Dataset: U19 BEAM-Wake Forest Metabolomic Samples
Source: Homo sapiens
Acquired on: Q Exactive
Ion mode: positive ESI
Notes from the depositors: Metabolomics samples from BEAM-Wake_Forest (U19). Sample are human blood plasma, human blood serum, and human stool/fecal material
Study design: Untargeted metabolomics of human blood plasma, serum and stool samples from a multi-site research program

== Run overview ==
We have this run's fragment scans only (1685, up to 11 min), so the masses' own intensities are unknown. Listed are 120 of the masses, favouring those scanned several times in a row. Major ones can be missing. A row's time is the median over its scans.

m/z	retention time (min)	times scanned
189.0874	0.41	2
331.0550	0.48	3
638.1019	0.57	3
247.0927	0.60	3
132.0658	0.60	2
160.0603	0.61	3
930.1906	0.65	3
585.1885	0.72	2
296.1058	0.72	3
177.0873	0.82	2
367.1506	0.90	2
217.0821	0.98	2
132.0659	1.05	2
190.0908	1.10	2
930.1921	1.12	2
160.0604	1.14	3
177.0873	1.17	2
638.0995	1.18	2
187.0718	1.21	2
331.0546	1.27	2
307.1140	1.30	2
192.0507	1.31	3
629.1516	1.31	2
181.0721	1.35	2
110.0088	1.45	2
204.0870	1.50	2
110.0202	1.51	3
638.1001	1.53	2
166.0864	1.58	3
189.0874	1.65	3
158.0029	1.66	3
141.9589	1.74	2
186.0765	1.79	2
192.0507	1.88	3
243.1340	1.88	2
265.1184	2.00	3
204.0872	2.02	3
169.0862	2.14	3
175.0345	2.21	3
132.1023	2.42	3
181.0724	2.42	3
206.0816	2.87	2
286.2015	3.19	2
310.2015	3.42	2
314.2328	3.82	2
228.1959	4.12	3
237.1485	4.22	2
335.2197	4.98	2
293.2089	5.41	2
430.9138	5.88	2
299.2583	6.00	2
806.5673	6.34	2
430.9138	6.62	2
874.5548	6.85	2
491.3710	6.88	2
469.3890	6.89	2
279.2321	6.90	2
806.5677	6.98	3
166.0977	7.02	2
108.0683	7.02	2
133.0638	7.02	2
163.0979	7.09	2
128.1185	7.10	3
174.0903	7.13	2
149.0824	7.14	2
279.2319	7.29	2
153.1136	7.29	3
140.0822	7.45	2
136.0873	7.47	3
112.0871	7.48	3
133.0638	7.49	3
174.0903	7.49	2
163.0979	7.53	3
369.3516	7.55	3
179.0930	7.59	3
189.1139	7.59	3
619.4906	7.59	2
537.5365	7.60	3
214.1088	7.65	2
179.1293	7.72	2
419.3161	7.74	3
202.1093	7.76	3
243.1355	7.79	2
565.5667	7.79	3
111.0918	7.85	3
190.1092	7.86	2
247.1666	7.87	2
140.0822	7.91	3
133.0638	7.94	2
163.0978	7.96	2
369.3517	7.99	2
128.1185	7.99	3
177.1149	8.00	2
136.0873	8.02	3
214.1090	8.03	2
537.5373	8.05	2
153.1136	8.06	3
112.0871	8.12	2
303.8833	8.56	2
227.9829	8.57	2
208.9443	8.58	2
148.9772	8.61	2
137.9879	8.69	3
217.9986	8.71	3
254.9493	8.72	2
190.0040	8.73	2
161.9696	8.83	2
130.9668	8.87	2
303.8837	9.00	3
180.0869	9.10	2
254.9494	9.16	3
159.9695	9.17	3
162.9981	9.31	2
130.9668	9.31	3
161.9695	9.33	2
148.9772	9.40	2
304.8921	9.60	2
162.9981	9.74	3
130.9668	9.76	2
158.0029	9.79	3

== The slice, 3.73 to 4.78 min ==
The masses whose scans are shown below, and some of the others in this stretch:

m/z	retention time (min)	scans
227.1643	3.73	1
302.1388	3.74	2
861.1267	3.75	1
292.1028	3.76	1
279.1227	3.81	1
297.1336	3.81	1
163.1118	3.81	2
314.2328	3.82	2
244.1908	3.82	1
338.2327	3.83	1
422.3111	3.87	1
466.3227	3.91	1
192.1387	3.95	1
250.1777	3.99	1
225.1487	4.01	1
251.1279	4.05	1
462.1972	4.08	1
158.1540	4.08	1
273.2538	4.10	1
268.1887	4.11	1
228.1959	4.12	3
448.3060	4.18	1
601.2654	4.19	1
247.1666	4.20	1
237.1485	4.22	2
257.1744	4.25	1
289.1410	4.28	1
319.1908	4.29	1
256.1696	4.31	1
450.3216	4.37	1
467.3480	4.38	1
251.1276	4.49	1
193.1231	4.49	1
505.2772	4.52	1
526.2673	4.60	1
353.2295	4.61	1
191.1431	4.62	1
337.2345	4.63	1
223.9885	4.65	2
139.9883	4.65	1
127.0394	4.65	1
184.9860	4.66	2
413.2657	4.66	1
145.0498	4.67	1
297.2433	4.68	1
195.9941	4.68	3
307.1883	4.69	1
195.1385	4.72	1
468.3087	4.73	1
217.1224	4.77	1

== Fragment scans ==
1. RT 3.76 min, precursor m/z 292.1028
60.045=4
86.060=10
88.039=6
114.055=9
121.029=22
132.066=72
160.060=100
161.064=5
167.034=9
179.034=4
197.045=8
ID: The ion is C11H18NO8+. Likely class: Carboxylic acids and derivatives.
Peak formulas, by exact mass: m/z 60.045 C2H6NO+; m/z 86.060 C4H8NO+; m/z 88.039 C3H6NO2+; m/z 114.055 C5H8NO2+ loss of C6H10O6; m/z 121.029 C7H5O2+; m/z 132.066 C5H10NO3+ loss of C6H8O5; m/z 160.060 C6H10NO4+ loss of C5H8O4; m/z 167.034 C8H7O4+; m/z 179.034 C9H7O4+; m/z 197.045 C9H9O5+

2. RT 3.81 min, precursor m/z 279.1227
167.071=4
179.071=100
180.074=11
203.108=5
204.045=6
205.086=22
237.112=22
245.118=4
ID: Best ion formula, uncertain: C15H19O5+.
Peak formulas, by exact mass: m/z 167.071 C9H11O3+ loss of C6H8O2; m/z 179.071 C10H11O3+ loss of C5H8O2; m/z 203.108 C13H15O2+ loss of C2H4O3; m/z 205.086 C12H13O3+ loss of C3H6O2; m/z 237.112 C13H17O4+ loss of C2H2O

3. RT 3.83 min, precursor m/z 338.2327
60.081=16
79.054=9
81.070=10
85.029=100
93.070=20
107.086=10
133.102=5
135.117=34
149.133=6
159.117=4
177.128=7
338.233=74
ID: Fragments are those of a acylcarnitine. Mass fits CAR 12:3, C19H31NO4, as [M+H]+.
Peak formulas, by exact mass: m/z 60.081 C3H10N+; m/z 79.054 C6H7+; m/z 81.070 C6H9+; m/z 85.029 C4H5O2+; m/z 93.070 C7H9+; m/z 107.086 C8H11+; m/z 133.102 C10H13+; m/z 135.117 C10H15+; m/z 149.133 C11H17+ loss of C8H15NO4; m/z 159.117 C12H15+ loss of C7H17NO4; m/z 177.128 C12H17O+ loss of C7H15NO3; m/z 338.233 precursor

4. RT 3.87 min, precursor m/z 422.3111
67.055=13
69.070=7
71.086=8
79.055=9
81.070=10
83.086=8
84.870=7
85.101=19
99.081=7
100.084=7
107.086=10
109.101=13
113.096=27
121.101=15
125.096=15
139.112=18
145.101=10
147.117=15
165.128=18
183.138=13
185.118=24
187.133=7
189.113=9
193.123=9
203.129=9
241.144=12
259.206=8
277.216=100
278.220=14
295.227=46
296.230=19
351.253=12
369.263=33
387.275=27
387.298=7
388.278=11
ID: Ion C21H44NO7+, likely [M+NH4]+ of C21H40O7; structure open.
Peak formulas, by exact mass: m/z 67.055 C5H7+; m/z 69.070 C5H9+; m/z 71.086 C5H11+; m/z 79.055 C6H7+; m/z 81.070 C6H9+; m/z 83.086 C6H11+; m/z 85.101 C6H13+; m/z 99.081 C6H11O+; m/z 107.086 C8H11+; m/z 109.101 C8H13+; m/z 113.096 C7H13O+; m/z 121.101 C9H13+; m/z 125.096 C8H13O+; m/z 139.112 C9H15O+; m/z 145.101 C11H13+; m/z 147.117 C11H15+; m/z 165.128 C11H17O+; m/z 183.138 C11H19O2+; m/z 185.118 C10H17O3+; m/z 187.133 C10H19O3+; m/z 189.113 C9H17O4+; m/z 193.123 C12H17O2+; m/z 203.129 C10H19O4+; m/z 259.206 C18H27O+; m/z 277.216 C18H29O2+; m/z 295.227 C18H31O3+; m/z 351.253 C21H35O4+; m/z 387.275 C21H39O6+ loss of H2O + NH3

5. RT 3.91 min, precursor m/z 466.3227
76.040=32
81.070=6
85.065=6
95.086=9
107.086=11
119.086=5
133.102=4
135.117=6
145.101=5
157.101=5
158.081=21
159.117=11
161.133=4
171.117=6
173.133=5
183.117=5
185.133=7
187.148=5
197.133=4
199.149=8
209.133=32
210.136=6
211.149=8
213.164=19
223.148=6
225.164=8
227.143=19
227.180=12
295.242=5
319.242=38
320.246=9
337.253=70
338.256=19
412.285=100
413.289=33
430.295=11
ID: By mass alone: 173.133 C13H17+, 171.117 C13H15+, 159.117 C12H15+, 158.081 C7H12NO3+, 135.117 C10H15+, 119.086 C9H11+, 107.086 C8H11+, 95.086 C7H11+, 85.065 C5H9O+, 81.070 C6H9+, 76.040 C2H6NO2+.

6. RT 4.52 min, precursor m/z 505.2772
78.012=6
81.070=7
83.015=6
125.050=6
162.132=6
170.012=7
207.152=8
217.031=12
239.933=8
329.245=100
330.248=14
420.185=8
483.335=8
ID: Ion C26H42NaO8+, likely [M+Na]+ of C26H42O8; structure open. Another ion of the same compound would help confirm this.
Peak formulas, by exact mass: m/z 81.070 C6H9+; m/z 217.031 C6H10NaO7+; m/z 329.245 C20H34NaO2+ loss of C6H8O6

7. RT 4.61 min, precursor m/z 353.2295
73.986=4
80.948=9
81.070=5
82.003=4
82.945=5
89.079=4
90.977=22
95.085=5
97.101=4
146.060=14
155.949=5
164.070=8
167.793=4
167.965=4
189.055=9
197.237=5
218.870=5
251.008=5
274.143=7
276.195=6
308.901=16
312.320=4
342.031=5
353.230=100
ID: Best ion formula, uncertain: C18H34NaO5+. A better scan would help confirm this.

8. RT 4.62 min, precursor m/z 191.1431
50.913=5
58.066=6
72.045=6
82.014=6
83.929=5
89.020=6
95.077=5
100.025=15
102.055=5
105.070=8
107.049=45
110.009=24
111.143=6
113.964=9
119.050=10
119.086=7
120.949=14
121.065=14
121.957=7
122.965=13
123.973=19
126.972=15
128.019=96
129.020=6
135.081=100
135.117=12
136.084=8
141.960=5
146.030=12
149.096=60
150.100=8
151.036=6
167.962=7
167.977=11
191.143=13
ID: The ion is C13H19O+. A better scan would help confirm this.
Peak formulas, by exact mass: m/z 105.070 C8H9+ loss of C5H10O; m/z 107.049 C7H7O+ loss of C6H12; m/z 119.050 C8H7O+ loss of C5H12; m/z 119.086 C9H11+ loss of C4H8O; m/z 121.065 C8H9O+ loss of C5H10; m/z 135.081 C9H11O+ loss of C4H8; m/z 135.117 C10H15+ loss of C3H4O; m/z 149.096 C10H13O+ loss of C3H6; m/z 191.143 precursor

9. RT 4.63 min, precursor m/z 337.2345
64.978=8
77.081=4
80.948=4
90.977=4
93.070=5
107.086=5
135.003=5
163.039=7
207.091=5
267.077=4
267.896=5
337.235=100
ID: Best ion formula, uncertain: C18H34NaO4+. A better scan would help confirm this.

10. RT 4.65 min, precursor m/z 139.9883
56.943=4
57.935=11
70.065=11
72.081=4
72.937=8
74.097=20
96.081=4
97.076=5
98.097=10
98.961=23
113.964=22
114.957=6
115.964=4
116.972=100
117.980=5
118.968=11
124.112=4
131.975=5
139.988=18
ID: Likely inorganic or metal-containing ion.

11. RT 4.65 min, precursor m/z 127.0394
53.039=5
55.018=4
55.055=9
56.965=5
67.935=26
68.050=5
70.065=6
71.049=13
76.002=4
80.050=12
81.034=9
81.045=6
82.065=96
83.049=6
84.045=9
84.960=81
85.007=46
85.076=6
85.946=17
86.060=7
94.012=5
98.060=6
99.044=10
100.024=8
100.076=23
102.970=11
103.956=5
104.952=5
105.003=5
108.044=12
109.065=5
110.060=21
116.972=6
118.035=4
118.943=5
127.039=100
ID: Best ion formula, uncertain: C6H7O3+. Another ion of the same compound would help confirm this. Much of the strong signal is not assigned to this ion.

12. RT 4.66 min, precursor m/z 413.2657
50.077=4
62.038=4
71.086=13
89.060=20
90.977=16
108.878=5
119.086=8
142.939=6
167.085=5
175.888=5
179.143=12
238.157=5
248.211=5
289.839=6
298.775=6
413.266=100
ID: Tentatively 7alpha-hydroxy-3-oxo-5beta-cholan-24-oate, CC(CCC(=O)O)C1CCC2C3C(O)CC4CC(=O)CCC4(C)C3CCC12C or a related isomer (C24H38O4, [M+Na]+). A better scan would help confirm this.
Candidates for C24H38O4 [M+Na]+, with the chance of each: 7alpha-hydroxy-3-oxo-5beta-cholan-24-oate, CC(CCC(=O)O)C1CCC2C3C(O)CC4CC(=O)CCC4(C)C3CCC12C 0.19; CC(CCC(=O)O)C1CCC2C3CC(=O)C4CC(O)CCC4(C)C3CCC12C 0.12; Apocholic acid, CC(CCC(=O)O)C1CCC2=C3CCC4CC(O)CCC4(C)C3CC(O)C21C 0.10; 3beta-Hydroxy-11-oxo-5beta-cholan-24-oic Acid, CC(CCC(=O)O)C1CCC2C3CCC4CC(O)CCC4(C)C3C(=O)CC12C 0.05; something else 0.54
Peak formulas, by exact mass: m/z 71.086 C5H11+; m/z 119.086 C9H11+; m/z 167.085 C13H11+; m/z 179.143 C12H19O+; m/z 238.157 C14H22O3+•; m/z 413.266 precursor

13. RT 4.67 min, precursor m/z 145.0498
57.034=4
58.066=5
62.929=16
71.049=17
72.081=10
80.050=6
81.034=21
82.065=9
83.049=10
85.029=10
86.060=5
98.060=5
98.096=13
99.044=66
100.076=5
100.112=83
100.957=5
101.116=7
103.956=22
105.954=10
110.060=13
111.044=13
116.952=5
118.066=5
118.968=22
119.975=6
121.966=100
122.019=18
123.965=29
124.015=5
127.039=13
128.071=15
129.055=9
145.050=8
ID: The ion is C6H9O4+. Much of the strong signal is not assigned to this ion.

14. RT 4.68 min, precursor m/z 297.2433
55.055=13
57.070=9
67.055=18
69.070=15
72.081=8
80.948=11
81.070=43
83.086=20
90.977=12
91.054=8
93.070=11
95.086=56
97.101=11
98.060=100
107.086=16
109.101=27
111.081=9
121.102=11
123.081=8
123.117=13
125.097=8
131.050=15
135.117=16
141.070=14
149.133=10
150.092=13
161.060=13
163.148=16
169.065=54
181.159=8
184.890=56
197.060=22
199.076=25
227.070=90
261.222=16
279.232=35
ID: The ion is C18H33O3+.

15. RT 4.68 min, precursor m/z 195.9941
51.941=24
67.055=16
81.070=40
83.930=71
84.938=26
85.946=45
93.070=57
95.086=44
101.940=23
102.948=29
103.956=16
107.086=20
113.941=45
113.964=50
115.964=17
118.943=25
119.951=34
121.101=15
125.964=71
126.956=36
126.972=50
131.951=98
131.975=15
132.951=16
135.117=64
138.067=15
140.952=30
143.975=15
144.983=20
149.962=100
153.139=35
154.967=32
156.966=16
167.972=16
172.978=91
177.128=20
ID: Likely inorganic or metal-containing ion.

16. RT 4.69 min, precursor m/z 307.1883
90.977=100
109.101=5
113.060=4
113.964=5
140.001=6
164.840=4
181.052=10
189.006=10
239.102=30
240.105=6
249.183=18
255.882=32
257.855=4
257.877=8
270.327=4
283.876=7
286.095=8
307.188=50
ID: The ion is C16H28NaO4+. Another ion of the same compound would help confirm this. Much of the strong signal is not assigned to this ion.

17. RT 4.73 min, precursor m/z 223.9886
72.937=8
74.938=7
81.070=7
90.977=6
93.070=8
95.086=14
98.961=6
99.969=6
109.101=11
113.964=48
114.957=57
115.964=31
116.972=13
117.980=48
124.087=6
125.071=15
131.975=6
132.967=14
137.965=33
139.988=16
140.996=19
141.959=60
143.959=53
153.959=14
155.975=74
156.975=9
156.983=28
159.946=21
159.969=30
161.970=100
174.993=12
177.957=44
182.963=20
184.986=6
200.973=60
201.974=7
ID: Likely inorganic or metal-containing ion.

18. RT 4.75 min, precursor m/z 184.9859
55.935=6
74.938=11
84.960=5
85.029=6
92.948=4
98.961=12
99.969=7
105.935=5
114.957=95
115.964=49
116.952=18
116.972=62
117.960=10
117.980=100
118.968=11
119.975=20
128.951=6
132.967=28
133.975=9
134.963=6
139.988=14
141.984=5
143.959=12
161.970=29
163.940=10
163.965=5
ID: Likely inorganic or metal-containing ion.

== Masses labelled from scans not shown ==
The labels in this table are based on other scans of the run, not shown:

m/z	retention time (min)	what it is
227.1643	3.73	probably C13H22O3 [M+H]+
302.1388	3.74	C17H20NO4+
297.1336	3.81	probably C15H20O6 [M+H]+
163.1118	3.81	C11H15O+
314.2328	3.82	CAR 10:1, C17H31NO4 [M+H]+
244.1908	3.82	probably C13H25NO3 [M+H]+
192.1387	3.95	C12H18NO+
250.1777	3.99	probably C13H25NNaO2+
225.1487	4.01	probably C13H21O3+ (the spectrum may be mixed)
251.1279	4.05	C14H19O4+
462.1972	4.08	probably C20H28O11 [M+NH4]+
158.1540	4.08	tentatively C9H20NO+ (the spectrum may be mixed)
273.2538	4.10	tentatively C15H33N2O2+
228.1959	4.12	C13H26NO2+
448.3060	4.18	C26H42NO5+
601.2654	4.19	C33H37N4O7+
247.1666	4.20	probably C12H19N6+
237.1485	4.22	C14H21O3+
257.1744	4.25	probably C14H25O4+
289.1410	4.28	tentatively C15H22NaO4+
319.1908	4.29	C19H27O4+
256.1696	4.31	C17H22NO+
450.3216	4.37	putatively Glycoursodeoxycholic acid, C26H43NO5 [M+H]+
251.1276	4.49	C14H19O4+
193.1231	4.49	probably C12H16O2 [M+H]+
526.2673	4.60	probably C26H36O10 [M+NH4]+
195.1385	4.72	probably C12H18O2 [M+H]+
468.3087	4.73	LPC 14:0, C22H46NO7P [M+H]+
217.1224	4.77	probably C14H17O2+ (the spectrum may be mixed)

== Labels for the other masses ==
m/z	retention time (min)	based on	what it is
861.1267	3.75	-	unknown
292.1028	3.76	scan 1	C11H18NO8+
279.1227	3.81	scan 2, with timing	probably [M+H-H2O]+ of the molecule that gives 297.1336 (C15H20O6)
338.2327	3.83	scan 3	CAR 12:3, C19H31NO4 [M+H]+
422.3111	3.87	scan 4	probably C21H40O7 [M+NH4]+
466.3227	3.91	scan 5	unknown
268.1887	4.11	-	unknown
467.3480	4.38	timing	probably [M+NH4]+ of the molecule that gives 450.3216 (putatively Glycoursodeoxycholic acid)
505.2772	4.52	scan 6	probably C26H42O8 [M+Na]+
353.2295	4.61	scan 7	tentatively C18H34NaO5+
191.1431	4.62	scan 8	probably C13H19O+
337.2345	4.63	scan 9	tentatively C18H34NaO4+
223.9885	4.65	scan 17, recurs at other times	probably an inorganic or metal-containing ion (perhaps background, or a peak's tail)
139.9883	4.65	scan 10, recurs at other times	probably an inorganic or metal-containing ion (perhaps background, or a peak's tail)
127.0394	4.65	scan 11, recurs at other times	tentatively C6H7O3+ (the spectrum may be mixed) (perhaps background, or a peak's tail)
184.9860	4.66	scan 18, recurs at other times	probably an inorganic or metal-containing ion (perhaps background, or a peak's tail)
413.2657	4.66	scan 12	tentatively 7alpha-hydroxy-3-oxo-5beta-cholan-24-oate or an isomer, C24H38O4 [M+Na]+
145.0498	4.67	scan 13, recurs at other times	probably C6H9O4+ (the spectrum may be mixed) (perhaps background, or a peak's tail)
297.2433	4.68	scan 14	probably C18H33O3+
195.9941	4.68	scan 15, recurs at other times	probably an inorganic or metal-containing ion (perhaps background, or a peak's tail)
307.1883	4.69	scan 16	probably C16H28NaO4+ (the spectrum may be mixed)

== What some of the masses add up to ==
- At 3.81 min, 2 masses probably come from one molecule, C15H20O6: 297.1336 [M+H]+ and 279.1227 [M+H-H2O]+.
- At 4.37 min, 2 masses probably come from one molecule, putatively Glycoursodeoxycholic acid (C26H43NO5): 450.3216 [M+H]+ and 467.3480 [M+NH4]+.